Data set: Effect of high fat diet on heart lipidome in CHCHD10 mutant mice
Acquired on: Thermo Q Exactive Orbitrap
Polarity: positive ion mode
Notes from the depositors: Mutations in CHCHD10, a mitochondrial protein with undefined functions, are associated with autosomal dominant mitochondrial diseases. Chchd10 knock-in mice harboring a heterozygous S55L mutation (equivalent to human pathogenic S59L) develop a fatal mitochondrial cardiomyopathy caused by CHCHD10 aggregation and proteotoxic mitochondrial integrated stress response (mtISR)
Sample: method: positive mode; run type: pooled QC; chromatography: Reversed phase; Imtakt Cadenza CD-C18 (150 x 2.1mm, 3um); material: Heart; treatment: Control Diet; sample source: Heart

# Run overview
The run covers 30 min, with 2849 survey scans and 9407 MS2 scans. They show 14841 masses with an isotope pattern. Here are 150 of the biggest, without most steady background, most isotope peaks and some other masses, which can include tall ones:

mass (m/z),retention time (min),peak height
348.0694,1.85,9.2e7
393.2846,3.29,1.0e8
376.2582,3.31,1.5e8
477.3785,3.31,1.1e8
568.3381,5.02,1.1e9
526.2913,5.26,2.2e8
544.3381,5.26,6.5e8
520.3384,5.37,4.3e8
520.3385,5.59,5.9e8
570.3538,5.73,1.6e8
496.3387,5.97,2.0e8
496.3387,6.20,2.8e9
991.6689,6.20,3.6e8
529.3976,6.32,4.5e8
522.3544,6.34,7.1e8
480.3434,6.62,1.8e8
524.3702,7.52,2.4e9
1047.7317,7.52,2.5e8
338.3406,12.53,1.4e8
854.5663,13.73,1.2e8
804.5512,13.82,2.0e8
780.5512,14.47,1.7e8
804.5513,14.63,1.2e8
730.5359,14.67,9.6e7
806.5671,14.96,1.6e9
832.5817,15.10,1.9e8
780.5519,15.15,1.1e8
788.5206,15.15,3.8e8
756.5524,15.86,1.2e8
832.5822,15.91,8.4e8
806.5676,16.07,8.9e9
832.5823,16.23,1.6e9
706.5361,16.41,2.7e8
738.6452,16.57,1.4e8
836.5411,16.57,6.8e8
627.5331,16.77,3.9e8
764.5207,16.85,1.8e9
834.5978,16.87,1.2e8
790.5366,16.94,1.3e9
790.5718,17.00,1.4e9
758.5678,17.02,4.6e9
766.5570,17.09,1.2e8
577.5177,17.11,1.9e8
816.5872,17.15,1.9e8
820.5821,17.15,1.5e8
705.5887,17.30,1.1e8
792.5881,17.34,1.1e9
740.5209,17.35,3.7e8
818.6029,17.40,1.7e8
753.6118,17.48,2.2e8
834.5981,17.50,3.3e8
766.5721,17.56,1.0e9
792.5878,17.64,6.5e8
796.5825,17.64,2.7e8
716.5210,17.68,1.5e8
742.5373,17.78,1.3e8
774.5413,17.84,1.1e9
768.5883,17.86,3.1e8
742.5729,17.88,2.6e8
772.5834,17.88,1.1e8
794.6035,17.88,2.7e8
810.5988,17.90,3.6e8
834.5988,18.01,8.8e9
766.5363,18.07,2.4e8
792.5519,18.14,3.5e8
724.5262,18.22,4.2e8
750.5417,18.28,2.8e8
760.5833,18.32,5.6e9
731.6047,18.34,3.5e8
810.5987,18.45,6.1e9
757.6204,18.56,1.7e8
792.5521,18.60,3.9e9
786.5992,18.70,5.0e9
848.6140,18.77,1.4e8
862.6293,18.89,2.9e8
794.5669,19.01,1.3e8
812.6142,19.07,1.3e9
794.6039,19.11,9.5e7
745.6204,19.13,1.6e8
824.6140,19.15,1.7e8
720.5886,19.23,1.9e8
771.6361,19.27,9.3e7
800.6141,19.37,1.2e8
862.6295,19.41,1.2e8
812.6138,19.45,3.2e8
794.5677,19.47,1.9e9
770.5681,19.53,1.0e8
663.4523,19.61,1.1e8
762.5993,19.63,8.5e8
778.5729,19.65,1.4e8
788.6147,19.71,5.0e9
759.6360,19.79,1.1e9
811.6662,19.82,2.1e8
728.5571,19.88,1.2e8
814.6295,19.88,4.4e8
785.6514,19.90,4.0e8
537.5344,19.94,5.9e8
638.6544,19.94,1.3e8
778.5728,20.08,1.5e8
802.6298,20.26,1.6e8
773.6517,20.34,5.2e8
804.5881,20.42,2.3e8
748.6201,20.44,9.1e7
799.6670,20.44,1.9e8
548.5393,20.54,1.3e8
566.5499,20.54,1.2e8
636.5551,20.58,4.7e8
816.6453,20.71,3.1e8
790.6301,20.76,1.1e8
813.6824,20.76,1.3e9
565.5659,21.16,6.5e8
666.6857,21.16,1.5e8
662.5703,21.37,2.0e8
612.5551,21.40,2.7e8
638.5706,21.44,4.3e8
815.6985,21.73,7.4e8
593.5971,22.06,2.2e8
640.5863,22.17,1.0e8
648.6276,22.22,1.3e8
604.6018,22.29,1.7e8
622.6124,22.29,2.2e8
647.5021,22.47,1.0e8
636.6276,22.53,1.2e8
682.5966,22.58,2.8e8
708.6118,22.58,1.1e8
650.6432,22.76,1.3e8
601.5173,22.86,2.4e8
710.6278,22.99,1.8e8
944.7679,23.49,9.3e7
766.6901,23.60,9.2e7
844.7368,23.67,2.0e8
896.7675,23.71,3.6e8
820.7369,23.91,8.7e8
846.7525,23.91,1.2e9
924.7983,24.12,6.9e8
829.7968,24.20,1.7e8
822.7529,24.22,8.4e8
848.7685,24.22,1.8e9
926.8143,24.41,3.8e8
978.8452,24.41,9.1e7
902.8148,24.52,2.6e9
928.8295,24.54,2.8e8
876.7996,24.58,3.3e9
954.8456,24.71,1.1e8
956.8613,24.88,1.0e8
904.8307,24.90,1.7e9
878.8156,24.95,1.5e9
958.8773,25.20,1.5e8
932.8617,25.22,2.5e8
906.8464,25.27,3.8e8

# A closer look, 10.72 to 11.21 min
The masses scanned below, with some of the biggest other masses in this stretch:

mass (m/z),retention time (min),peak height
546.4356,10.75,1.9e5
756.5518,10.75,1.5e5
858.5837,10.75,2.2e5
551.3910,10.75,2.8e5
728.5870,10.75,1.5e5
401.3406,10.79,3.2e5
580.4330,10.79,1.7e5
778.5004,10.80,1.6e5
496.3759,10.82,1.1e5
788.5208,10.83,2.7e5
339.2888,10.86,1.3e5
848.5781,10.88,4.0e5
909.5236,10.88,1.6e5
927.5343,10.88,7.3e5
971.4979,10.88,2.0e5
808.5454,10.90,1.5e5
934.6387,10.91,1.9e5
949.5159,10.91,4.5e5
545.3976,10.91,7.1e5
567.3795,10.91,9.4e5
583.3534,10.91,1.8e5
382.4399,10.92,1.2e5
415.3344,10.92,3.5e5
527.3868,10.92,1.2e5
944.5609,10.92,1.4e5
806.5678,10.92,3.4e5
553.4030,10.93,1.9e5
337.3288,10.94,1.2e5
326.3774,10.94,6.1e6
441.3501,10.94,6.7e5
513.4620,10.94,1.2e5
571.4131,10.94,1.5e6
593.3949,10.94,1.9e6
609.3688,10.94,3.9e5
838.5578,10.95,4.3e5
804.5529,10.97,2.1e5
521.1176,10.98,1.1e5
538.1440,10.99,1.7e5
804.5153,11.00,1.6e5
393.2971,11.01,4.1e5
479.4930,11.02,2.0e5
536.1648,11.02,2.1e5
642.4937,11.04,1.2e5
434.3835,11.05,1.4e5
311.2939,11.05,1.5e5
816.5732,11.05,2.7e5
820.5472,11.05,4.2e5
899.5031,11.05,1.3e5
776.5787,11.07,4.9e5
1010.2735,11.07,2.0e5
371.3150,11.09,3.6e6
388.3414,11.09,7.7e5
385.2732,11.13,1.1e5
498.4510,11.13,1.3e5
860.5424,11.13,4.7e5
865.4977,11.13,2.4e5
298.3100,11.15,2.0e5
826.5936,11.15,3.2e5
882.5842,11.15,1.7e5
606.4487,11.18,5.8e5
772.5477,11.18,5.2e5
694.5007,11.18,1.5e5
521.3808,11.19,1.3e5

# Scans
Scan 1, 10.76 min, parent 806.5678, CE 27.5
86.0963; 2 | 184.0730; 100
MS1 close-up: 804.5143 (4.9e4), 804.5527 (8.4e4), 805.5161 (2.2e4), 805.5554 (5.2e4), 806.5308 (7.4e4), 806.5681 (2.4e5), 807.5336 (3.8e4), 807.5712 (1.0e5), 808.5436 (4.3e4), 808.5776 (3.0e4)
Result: Lipid: PC 38:6 (C46H80NO8P, [M+H]+).

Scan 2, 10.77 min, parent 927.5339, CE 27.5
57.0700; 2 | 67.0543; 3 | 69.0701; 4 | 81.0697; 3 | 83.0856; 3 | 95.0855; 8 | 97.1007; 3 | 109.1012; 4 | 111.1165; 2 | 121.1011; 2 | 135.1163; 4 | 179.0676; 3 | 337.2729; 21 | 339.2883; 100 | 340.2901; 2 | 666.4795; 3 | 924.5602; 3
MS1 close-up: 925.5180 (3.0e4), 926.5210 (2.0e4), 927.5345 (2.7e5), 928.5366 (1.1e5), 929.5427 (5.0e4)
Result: Tentatively CCCCCC=CC=CCCCCCCCCC(=O)OCC(O)COP(=O)(O)OCC(O)COP(=O)(O)OCC(O)COC(=O)CCCCCCCCCC=CCCCCCC or a related isomer (C45H84O15P2, [M+H]+). Confidence 0.50.
Peak assignments: 95.0855 C7H11+; 337.2729 C21H37O3+; 339.2883 C21H39O3+

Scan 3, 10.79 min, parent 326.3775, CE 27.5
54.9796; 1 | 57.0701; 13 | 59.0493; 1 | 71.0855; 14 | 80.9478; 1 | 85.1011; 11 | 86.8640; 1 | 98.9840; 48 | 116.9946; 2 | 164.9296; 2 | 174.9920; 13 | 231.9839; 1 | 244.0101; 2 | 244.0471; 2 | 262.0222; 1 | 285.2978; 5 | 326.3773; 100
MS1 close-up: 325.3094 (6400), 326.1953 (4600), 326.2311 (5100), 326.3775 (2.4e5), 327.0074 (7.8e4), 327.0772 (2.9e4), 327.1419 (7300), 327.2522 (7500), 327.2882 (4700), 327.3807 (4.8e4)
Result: Best ion formula, uncertain: C22H48N+. This spectrum alone may not be enough to confirm it.

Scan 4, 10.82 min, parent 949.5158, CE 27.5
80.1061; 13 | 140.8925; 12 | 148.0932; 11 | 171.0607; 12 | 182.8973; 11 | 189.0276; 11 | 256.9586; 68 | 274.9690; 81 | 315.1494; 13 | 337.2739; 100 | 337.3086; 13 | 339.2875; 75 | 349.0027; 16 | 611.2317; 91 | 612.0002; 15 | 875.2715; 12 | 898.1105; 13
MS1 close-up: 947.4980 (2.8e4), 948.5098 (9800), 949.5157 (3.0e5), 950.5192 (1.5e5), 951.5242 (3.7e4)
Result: Appears at about the same time as scan 2, and together they fit one molecule, C45H84O15P2, as [M+H]+ there and [M+Na]+ here. That would make the ion C45H84NaO15P2+.
Peak assignments: 189.0276 C5H11NaO4P+; 256.9586 C3H8NaO8P2+; 274.9690 C3H10NaO9P2+; 337.2739 C21H37O3+; 337.3086 C22H41O2+; 339.2875 C19H40NaO3+

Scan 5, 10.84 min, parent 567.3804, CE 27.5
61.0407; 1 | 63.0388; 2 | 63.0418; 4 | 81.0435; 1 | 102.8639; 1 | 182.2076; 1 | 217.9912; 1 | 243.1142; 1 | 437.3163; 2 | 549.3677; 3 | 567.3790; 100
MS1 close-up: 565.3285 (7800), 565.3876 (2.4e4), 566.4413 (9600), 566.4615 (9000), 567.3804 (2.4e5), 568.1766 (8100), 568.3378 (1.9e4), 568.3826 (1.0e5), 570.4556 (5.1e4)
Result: Ion formula C29H56N2NaO5S+; adduct and structure open. This ion alone may not settle the call.

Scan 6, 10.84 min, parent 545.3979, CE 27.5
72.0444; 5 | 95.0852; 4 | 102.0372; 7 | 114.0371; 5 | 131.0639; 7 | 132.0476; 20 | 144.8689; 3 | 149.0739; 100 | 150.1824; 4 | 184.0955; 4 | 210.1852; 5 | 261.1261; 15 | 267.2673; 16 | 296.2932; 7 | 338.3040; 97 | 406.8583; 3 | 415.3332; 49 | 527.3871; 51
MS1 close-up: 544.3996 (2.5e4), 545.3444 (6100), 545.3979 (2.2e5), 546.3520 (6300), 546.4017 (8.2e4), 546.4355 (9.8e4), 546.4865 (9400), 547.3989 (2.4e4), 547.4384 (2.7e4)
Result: Comes out with scan 5, and together they fit one molecule, C29H56N2O5S, as [M+Na]+ there and [M+H]+ here. That would make the ion C29H57N2O5S+.
Ranked candidates for C29H56N2O5S [M+H]+: CCCCCCCCCCCCCCCCCC(=O)SCCNC(=O)CCNC(=O)C(O)C(C)(C)CO (in silico) (21%); something else (79%)
Peak assignments: 72.0444 C3H6NO+; 102.0372 C4H8NS+; 114.0371 C5H8NS+; 131.0639 C5H11N2S+; 132.0476 C5H10NOS+; 149.0739 C5H13N2OS+; 210.1852 C13H24NO+; 267.2673 C18H35O+; 296.2932 C19H38NO+; 338.3040 C21H40NO2+; 415.3332 C23H47N2O2S+; 527.3871 C29H55N2O4S+ (H2O lost)

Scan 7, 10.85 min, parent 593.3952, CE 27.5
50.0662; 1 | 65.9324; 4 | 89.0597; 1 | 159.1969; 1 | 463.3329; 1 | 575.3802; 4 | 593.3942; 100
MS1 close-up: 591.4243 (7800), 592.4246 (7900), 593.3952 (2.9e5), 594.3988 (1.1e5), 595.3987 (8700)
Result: Best ion formula, uncertain: C31H58N2NaO5S+. This ion alone may not settle the call.

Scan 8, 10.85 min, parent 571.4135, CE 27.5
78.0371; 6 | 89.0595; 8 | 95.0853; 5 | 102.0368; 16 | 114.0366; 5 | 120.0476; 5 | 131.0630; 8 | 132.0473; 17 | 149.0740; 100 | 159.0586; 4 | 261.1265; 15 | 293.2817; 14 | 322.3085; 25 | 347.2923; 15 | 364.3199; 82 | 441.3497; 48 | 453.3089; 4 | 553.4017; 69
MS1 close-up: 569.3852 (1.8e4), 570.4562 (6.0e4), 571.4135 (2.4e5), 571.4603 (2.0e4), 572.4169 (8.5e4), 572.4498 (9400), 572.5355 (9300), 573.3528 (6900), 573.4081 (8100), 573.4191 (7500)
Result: Appears at about the same time as scan 7, and together they fit one molecule, C31H58N2O5S, as [M+Na]+ there and [M+H]+ here. That would make the ion C31H59N2O5S+.
Ranked candidates for C31H58N2O5S [M+H]+: CCCCCCCCC=CCCCCCCCCCC(=O)SCCNC(=O)CCNC(=O)C(O)C(C)(C)CO (in silico) (16%); something else (84%)
Peak assignments: 78.0371 C2H8NS+; 95.0853 C7H11+; 102.0368 C4H8NS+; 114.0366 C5H8NS+; 120.0476 C4H10NOS+; 131.0630 C5H11N2S+; 132.0473 C5H10NOS+; 149.0740 C5H13N2OS+; 159.0586 C6H11N2OS+; 364.3199 C23H42NO2+; 441.3497 C25H49N2O2S+; 553.4017 C31H57N2O4S+ (H2O lost)

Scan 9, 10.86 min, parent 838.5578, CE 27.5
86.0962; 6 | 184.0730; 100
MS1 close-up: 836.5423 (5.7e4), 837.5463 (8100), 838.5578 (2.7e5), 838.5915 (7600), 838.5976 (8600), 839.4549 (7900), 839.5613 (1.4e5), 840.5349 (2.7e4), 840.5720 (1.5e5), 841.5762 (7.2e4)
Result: Tentatively PC(MonoMe(11,3)/MonoMe(9,5)), CCCCCc1cc(C)c(CCCCCCCCC(=O)OC(COC(=O)CCCCCCCCCCc2oc(CCC)cc2C)COP(=O)(O)OCC[N+](C)(C)C)o1 or a related isomer (C46H81NO10P, [M]+). Confidence 0.51.
Peak assignments: 86.0962 C5H12N+

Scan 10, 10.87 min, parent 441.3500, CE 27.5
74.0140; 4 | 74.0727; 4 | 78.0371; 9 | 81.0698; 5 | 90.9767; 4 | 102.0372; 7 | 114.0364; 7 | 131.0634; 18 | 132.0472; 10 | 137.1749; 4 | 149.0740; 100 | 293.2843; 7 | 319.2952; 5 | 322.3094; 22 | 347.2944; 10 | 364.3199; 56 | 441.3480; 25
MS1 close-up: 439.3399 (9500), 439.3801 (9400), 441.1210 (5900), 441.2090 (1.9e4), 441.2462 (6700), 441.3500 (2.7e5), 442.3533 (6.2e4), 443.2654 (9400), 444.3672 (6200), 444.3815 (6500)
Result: Comes out with scan 8, whose fragments include this mass, so it may be a piece broken off in the ion source. From this scan alone: Best ion formula, uncertain: C25H49N2O2S+. Confidence 0.66.
Ranked candidates for C25H48N2O2S [M+H]+: CCCCCCCCC=CCCCCCCCCCC(=O)NCCC(=O)NCCS (in silico) (14%); something else (86%)
Peak assignments: 78.0371 C2H8NS+; 81.0698 C6H9+; 102.0372 C4H8NS+; 114.0364 C5H8NS+; 131.0634 C5H11N2S+; 132.0472 C5H10NOS+; 149.0740 C5H13N2OS+; 293.2843 C20H37O+; 322.3094 C21H40NO+; 347.2944 C23H39O2+; 364.3199 C23H42NO2+ (C2H7NS lost); 441.3480 C25H49N2O2S+ precursor

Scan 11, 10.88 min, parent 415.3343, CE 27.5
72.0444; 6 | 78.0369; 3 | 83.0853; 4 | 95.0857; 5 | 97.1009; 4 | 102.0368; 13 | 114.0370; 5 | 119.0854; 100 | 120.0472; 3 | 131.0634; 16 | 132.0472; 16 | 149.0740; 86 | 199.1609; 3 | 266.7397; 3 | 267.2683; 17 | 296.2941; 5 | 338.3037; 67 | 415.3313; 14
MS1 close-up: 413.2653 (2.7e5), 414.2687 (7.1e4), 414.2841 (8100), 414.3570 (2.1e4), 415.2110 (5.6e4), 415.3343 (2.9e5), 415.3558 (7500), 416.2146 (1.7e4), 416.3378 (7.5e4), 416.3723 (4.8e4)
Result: Elutes with scan 6, which has this ion among its fragments, so it may be a piece broken off in the ion source. From this scan alone: Small ions: 119.0854 C9H11+, 72.0444 C3H6NO+. Ranked ion formulas (unconfirmed): C23H47N2O2S+ 0.22.

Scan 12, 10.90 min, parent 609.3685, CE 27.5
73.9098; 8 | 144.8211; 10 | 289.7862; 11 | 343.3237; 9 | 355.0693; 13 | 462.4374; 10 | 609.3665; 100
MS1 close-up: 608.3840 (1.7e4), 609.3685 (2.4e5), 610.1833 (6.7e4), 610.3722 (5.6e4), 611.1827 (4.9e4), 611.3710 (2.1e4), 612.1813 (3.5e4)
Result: Appears at about the same time as scan 8, and together they fit one molecule, C31H58N2O5S, as [M+H]+ there and [M+K]+ here. The ion is then C31H58KN2O5S+.

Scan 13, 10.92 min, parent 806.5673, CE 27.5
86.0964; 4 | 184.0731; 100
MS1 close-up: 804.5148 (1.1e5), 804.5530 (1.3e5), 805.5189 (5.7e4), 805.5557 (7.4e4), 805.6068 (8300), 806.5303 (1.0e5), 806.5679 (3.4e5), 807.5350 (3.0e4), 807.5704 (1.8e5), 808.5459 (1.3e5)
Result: PC 38:6, C46H80NO8P, [M+H]+; phosphatidylcholine by its class-specific fragments.

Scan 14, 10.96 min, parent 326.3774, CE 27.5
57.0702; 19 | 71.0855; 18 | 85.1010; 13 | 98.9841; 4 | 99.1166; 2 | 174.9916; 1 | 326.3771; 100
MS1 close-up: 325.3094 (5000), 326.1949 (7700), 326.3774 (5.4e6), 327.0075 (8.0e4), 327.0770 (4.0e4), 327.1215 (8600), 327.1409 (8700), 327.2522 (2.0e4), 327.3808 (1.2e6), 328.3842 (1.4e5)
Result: Ion formula C22H48N+; adduct and structure open. Confidence 0.99. Likely class: Organonitrogen compounds.
Peak assignments: 57.0702 C4H9+; 71.0855 C5H11+; 85.1010 C6H13+; 99.1166 C7H15+; 326.3771 C22H48N+ precursor

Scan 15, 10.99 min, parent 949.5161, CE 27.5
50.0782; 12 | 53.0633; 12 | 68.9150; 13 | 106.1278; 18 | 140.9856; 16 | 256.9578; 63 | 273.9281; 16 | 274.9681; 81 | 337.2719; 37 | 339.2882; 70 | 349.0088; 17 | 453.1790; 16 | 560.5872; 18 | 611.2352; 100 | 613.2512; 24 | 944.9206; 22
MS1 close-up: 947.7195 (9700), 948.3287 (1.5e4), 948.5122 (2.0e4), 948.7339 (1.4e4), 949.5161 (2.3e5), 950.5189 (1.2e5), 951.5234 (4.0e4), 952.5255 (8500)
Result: This mass peaks at the same time as that of scan 2, and together they fit one molecule, C45H84O15P2, as [M+H]+ there and [M+Na]+ here. The ion is then C45H84NaO15P2+.
Peak assignments: 256.9578 C3H8NaO8P2+; 274.9681 C3H10NaO9P2+; 337.2719 C19H38NaO3+; 339.2882 C21H39O3+

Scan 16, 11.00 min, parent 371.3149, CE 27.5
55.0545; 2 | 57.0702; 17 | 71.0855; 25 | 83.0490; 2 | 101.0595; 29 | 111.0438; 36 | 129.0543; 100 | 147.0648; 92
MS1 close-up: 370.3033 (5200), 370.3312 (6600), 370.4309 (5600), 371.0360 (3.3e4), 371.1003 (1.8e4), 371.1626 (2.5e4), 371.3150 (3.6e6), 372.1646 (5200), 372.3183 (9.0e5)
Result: Putatively Di(2-ethylhexyl) adipate (C22H42O4, [M+H]+): CCCCC(CC)COC(=O)CCCCC(=O)OCC(CC)CCCC.
Peak assignments: 55.0545 C4H7+; 57.0702 C4H9+ (*CCCC); 71.0855 C5H11+; 101.0595 C5H9O2+; 111.0438 C6H7O2+; 129.0543 C6H9O3+; 147.0648 C6H11O4+

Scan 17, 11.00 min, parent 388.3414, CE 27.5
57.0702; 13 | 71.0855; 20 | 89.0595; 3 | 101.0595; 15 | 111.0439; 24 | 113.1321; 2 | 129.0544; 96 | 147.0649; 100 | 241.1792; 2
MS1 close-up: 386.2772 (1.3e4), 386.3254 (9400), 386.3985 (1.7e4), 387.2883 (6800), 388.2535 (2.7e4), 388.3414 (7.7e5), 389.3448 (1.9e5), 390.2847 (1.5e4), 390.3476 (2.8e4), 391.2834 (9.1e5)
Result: Ion formula C22H46NO4+; adduct and structure open. Confidence 1.00. Likely class: Fatty Acyls.
Peak assignments: 57.0702 C4H9+; 71.0855 C5H11+; 101.0595 C5H9O2+; 111.0439 C6H7O2+; 129.0544 C6H9O3+; 147.0649 C6H11O4+

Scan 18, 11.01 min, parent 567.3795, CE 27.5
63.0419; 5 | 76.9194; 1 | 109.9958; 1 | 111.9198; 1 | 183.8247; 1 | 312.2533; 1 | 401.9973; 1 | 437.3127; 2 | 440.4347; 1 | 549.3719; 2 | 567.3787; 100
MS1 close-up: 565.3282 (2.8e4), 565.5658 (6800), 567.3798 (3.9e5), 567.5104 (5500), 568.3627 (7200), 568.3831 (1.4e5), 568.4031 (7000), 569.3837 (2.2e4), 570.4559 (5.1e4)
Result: Appears at about the same time as scan 6, and the two masses fit one molecule, C29H56N2O5S, as [M+H]+ there and [M+Na]+ here. The ion is then C29H56N2NaO5S+.

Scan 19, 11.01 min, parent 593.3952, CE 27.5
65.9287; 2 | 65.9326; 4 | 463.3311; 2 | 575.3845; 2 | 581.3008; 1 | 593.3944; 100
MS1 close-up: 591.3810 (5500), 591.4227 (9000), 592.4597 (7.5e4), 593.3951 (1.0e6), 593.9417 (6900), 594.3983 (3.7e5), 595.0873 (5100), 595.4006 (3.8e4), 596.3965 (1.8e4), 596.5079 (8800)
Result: Comes out with scan 8, and together they fit one molecule, C31H58N2O5S, as [M+H]+ there and [M+Na]+ here. That would make the ion C31H58N2NaO5S+.

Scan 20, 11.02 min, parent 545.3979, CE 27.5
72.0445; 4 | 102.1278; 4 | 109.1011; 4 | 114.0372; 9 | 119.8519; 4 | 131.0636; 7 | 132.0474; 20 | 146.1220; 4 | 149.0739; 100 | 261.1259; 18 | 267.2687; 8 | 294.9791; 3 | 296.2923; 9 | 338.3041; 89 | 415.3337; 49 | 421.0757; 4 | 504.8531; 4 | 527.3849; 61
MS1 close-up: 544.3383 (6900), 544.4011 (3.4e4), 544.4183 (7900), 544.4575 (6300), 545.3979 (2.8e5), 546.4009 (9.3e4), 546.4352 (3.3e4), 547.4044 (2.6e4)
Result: Comes out with scan 5, and the two masses fit one molecule, C29H56N2O5S, as [M+Na]+ there and [M+H]+ here. The ion is then C29H57N2O5S+.
Ranked candidates for C29H56N2O5S [M+H]+: CCCCCCCCCCCCCCCCCC(=O)SCCNC(=O)CCNC(=O)C(O)C(C)(C)CO (in silico) (21%); something else (79%)
Peak assignments: 72.0445 C3H6NO+; 109.1011 C8H13+; 114.0372 C5H8NS+; 131.0636 C5H11N2S+; 132.0474 C5H10NOS+; 149.0739 C5H13N2OS+; 261.1259 C11H21N2O3S+; 267.2687 C18H35O+; 338.3041 C21H40NO2+; 415.3337 C23H47N2O2S+

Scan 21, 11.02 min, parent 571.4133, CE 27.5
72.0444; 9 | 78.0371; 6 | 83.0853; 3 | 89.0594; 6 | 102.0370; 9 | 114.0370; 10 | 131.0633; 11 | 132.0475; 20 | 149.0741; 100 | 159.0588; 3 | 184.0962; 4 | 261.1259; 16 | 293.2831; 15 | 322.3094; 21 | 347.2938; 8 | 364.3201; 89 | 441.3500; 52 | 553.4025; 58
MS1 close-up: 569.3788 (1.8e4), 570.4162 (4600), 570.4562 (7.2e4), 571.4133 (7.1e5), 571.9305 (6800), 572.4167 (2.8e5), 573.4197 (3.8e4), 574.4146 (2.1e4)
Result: Appears at about the same time as scan 7, and together they fit one molecule, C31H58N2O5S, as [M+Na]+ there and [M+H]+ here. That would make the ion C31H59N2O5S+.
Ranked candidates for C31H58N2O5S [M+H]+: CCCCCCCCC=CCCCCCCCCCC(=O)SCCNC(=O)CCNC(=O)C(O)C(C)(C)CO (in silico) (16%); something else (84%)
Peak assignments: 72.0444 C3H6NO+; 78.0371 C2H8NS+; 102.0370 C4H8NS+; 114.0370 C5H8NS+; 131.0633 C5H11N2S+; 132.0475 C5H10NOS+; 149.0741 C5H13N2OS+; 261.1259 C11H21N2O3S+; 293.2831 C20H37O+; 322.3094 C21H40NO+; 347.2938 C23H39O2+; 364.3201 C23H42NO2+; 441.3500 C25H49N2O2S+; 553.4025 C31H57N2O4S+ (H2O lost)

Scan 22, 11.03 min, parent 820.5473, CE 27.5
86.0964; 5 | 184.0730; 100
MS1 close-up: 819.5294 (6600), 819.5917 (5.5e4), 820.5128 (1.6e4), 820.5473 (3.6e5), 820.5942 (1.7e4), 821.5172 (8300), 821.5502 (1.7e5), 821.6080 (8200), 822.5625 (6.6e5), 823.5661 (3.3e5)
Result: Probably PC 38:7;O, C46H78NO9P, as [M+H]+. Confidence 0.89.
Peak assignments: 86.0964 C5H12N+

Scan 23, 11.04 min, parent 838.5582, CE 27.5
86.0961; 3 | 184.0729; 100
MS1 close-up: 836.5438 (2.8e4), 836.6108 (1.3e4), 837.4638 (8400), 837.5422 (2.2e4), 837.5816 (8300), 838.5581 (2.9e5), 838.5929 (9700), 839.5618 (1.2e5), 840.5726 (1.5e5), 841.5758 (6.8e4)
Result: C46H81NO10P+; most likely C46H81NO10P as [M]+. No structure assigned. A better scan would help confirm this. Confidence 0.75.

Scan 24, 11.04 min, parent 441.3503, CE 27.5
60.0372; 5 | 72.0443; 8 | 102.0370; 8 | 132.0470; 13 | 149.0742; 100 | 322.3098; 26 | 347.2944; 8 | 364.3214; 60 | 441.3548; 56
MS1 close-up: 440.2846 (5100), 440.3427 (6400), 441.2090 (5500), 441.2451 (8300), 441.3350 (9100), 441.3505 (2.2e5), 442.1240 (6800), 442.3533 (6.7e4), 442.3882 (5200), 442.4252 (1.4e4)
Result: Elutes with scan 8, whose fragments include this mass, so it may be a piece broken off in the ion source. From this scan alone: Small ions: 72.0443 C3H6NO+. Ranked ion formulas (unconfirmed): C25H49N2O2S+ 0.34.

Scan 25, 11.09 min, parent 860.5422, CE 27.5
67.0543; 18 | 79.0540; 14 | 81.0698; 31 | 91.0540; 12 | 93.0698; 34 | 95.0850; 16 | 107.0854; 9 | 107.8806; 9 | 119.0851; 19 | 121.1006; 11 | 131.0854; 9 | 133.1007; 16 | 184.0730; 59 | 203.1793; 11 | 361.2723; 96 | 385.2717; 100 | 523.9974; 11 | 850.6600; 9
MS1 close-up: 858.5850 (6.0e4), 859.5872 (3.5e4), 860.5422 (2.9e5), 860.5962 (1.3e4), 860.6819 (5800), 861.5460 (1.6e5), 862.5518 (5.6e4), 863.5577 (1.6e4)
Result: C48H79NO10P+; most likely C48H78NO10P as [M+H]+. No structure assigned. Confidence 0.90. Likely class: Glycerophospholipids.
Peak assignments: 67.0543 C5H7+; 79.0540 C6H7+; 81.0698 C6H9+; 91.0540 C7H7+; 93.0698 C7H9+; 95.0850 C7H11+; 107.0854 C8H11+; 119.0851 C9H11+; 121.1006 C9H13+; 131.0854 C10H11+; 133.1007 C10H13+; 203.1793 C15H23+; 361.2723 C23H37O3+

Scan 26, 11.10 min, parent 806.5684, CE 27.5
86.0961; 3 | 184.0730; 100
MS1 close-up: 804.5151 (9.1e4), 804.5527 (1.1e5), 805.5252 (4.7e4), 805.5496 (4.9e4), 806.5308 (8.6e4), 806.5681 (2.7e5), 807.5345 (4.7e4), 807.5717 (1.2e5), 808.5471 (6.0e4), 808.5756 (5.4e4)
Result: Fragments are those of a phosphatidylcholine. Mass fits PC 38:6, C46H80NO8P, as [M+H]+.

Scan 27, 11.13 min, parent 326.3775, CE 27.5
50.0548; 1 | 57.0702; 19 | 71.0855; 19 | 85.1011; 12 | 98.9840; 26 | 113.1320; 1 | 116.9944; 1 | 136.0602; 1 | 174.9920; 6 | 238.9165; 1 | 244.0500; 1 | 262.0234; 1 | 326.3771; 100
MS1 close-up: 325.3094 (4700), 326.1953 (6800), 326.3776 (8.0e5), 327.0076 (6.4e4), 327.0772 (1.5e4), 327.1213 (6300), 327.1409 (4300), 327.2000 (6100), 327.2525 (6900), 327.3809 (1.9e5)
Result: Ion formula C22H48N+; adduct and structure open. Confidence 0.99. Likely class: Organonitrogen compounds.
Peak assignments: 57.0702 C4H9+; 71.0855 C5H11+; 85.1011 C6H13+; 326.3771 C22H48N+ precursor

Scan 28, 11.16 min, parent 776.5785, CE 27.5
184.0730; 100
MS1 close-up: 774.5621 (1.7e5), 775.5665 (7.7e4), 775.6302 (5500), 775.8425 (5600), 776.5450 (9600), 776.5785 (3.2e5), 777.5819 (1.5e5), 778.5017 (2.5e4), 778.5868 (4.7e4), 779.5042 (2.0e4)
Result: A weak lead: PC 34:1;O, C42H82NO9P, [M+H]+. Confidence 0.67.

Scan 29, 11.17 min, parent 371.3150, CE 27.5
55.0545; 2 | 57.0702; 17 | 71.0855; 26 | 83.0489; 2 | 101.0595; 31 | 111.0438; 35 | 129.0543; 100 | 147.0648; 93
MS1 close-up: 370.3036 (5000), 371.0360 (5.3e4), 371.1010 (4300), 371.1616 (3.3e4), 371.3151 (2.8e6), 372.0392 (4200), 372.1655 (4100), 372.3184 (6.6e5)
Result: [M+H]+ of Di(2-ethylhexyl) adipate (C22H42O4); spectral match. CCCCC(CC)COC(=O)CCCCC(=O)OCC(CC)CCCC. Class: Fatty Acyls.
Peak assignments: 55.0545 C4H7+; 57.0702 C4H9+ (*CCCC); 71.0855 C5H11+; 101.0595 C5H9O2+; 111.0438 C6H7O2+; 129.0543 C6H9O3+; 147.0648 C6H11O4+

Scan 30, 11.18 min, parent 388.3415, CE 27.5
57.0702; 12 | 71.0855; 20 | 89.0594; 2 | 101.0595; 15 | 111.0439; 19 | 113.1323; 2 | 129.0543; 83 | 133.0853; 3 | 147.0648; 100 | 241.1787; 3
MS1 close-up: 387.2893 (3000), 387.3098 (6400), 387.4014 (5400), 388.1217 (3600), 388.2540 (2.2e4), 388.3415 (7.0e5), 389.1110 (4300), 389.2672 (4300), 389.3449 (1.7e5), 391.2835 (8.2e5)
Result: Ion formula C22H46NO4+; adduct and structure open. Confidence 1.00.
Peak assignments: 57.0702 C4H9+; 71.0855 C5H11+; 101.0595 C5H9O2+; 111.0439 C6H7O2+; 129.0543 C6H9O3+; 147.0648 C6H11O4+

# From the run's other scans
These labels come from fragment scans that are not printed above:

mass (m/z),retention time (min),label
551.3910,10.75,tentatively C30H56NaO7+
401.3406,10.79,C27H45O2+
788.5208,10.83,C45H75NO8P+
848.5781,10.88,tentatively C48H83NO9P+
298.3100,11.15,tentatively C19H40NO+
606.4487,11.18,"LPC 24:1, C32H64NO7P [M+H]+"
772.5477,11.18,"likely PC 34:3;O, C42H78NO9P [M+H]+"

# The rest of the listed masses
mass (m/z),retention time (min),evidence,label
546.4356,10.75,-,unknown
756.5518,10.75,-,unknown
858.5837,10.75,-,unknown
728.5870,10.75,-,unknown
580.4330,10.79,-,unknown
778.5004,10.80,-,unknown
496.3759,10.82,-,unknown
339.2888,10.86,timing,probably an in-source fragment of the molecule that gives 927.5343 (C45H84O15P2)
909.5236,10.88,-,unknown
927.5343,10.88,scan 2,"tentatively CCCCCC=CC=CCCCCCCCCC(=O)OCC(O)COP(=O)(O)OCC(O)COP(=O)(O)OCC(O)COC(=O)CCCCCCCCCC=CCCCCCC or an isomer, C45H84O15P2 [M+H]+"
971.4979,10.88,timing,probably [M+2Na-H]+ of the molecule that gives 927.5343 (C45H84O15P2)
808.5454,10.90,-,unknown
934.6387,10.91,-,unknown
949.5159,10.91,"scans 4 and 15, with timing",probably [M+Na]+ of the molecule that gives 927.5343 (C45H84O15P2)
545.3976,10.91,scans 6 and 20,probably C29H56N2O5S [M+H]+
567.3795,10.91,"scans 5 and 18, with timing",probably [M+Na]+ of the molecule that gives 545.3976 (C29H56N2O5S)
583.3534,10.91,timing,probably [M+K]+ of the molecule that gives 545.3976 (C29H56N2O5S)
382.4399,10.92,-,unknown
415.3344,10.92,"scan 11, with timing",probably an in-source fragment of the molecule that gives 545.3976 (C29H56N2O5S)
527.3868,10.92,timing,probably [M+H-H2O]+ of the molecule that gives 545.3976 (C29H56N2O5S)
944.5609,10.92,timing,probably [M+NH4]+ of the molecule that gives 927.5343 (C45H84O15P2)
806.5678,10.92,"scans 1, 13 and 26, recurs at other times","PC 38:6, C46H80NO8P [M+H]+ (perhaps background, or a peak's tail)"
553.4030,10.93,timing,probably [M+H-H2O]+ of the molecule that gives 571.4131 (C31H58N2O5S)
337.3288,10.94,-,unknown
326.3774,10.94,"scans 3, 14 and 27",tentatively C22H48N+
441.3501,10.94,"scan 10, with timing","C25H49N2O2S+, probably an in-source fragment of the molecule that gives 571.4131 (C31H58N2O5S)"
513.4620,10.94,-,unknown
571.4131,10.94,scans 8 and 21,probably C31H58N2O5S [M+H]+
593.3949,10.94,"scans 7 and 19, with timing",probably [M+Na]+ of the molecule that gives 571.4131 (C31H58N2O5S)
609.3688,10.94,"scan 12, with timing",probably [M+K]+ of the molecule that gives 571.4131 (C31H58N2O5S)
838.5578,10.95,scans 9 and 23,"tentatively PC(MonoMe(11,3)/MonoMe(9,5)) or an isomer, C46H81NO10P [M]+"
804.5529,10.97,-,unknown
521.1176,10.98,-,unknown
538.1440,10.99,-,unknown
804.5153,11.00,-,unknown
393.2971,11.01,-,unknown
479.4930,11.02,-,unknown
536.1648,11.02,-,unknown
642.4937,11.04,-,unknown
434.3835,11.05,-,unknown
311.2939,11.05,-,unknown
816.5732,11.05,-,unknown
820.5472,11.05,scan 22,"likely PC 38:7;O, C46H78NO9P [M+H]+"
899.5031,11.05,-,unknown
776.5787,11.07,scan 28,"tentatively PC 34:1;O, C42H82NO9P [M+H]+"
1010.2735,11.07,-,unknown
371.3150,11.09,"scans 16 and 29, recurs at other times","putatively Di(2-ethylhexyl) adipate, C22H42O4 [M+H]+, usually a lab contaminant (perhaps background, or a peak's tail)"
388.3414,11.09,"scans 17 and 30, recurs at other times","C22H46NO4+ (perhaps background, or a peak's tail)"
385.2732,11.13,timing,probably an in-source fragment of the molecule that gives 860.5424 (C48H78NO10P)
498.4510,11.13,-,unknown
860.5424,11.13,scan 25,probably C48H78NO10P [M+H]+
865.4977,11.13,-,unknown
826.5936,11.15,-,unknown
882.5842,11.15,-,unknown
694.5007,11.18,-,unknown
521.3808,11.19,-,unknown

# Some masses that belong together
- At 10.88 min, 5 masses probably come from one molecule, tentatively CCCCCC=CC=CCCCCCCCCC(=O)OCC(O)COP(=O)(O)OCC(O)COP(=O)(O)OCC(O)COC(=O)CCCCCCCCCC=CCCCCCC or an isomer (C45H84O15P2): 927.5343 [M+H]+, 949.5159 [M+Na]+, 944.5609 [M+NH4]+, 971.4979 [M+2Na-H]+ and 339.2888 fragment.
- At 10.91 min, 5 masses probably come from one molecule, C29H56N2O5S: 545.3976 [M+H]+, 567.3795 [M+Na]+, 583.3534 [M+K]+, 527.3868 [M+H-H2O]+ and 415.3344 fragment.
- At 10.94 min, 5 masses probably come from one molecule, C31H58N2O5S: 571.4131 [M+H]+, 593.3949 [M+Na]+, 609.3688 [M+K]+, 553.4030 [M+H-H2O]+ and 441.3501 fragment.
- At 11.13 min, 2 masses probably come from one molecule, C48H78NO10P: 860.5424 [M+H]+ and 385.2732 fragment.